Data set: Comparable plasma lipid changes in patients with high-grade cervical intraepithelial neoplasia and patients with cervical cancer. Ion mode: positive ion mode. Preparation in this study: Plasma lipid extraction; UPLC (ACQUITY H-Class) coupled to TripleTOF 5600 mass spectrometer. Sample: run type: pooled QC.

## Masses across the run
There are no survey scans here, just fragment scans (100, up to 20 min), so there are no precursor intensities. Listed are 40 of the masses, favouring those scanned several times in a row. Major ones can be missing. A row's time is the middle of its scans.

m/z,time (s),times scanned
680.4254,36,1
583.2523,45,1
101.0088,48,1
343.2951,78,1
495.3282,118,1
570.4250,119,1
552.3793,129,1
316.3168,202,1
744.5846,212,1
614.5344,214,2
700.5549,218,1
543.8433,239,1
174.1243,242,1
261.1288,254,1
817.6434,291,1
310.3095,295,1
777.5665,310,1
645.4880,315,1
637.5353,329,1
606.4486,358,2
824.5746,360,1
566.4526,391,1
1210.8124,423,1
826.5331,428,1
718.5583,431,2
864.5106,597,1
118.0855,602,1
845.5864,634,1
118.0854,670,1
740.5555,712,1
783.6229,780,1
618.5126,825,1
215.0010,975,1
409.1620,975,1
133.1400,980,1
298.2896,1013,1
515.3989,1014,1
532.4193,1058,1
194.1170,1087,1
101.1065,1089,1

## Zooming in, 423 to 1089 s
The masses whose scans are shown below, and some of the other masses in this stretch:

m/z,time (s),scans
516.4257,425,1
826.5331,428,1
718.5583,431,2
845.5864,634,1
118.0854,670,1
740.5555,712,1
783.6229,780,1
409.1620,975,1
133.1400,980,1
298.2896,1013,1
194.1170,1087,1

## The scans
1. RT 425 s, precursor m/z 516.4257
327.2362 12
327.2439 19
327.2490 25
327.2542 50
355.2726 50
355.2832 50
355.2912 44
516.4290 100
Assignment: Composition C29H58NO6+; not identified further.

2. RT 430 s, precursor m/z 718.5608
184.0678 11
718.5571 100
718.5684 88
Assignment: Ion formula probably C39H78N2O7P+. The selected precursor is its M+1 isotope peak. Confidence 0.59.

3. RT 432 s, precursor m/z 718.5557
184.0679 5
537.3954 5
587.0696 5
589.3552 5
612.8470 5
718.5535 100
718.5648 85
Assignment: Ion formula probably C39H78N2O7P+. The selected precursor is its M+1 isotope peak.

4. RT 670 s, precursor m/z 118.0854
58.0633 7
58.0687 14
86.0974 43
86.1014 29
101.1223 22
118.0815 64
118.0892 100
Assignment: Ion formula probably C5H12NO2+. This scan alone may not settle the call.

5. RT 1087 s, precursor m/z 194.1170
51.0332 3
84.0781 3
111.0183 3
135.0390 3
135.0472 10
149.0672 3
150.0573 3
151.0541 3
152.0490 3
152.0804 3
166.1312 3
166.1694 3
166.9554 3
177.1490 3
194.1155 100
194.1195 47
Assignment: Ion formula probably C11H16NO2+. This scan alone may not settle the call.

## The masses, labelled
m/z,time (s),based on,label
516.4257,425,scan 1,probably C29H58NO6+
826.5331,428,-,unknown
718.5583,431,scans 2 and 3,perhaps an isotope peak of C39H78N2O7P+
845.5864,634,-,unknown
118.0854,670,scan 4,tentatively C5H12NO2+
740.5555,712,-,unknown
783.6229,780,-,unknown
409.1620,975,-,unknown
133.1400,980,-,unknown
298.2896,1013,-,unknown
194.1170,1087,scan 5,tentatively C11H16NO2+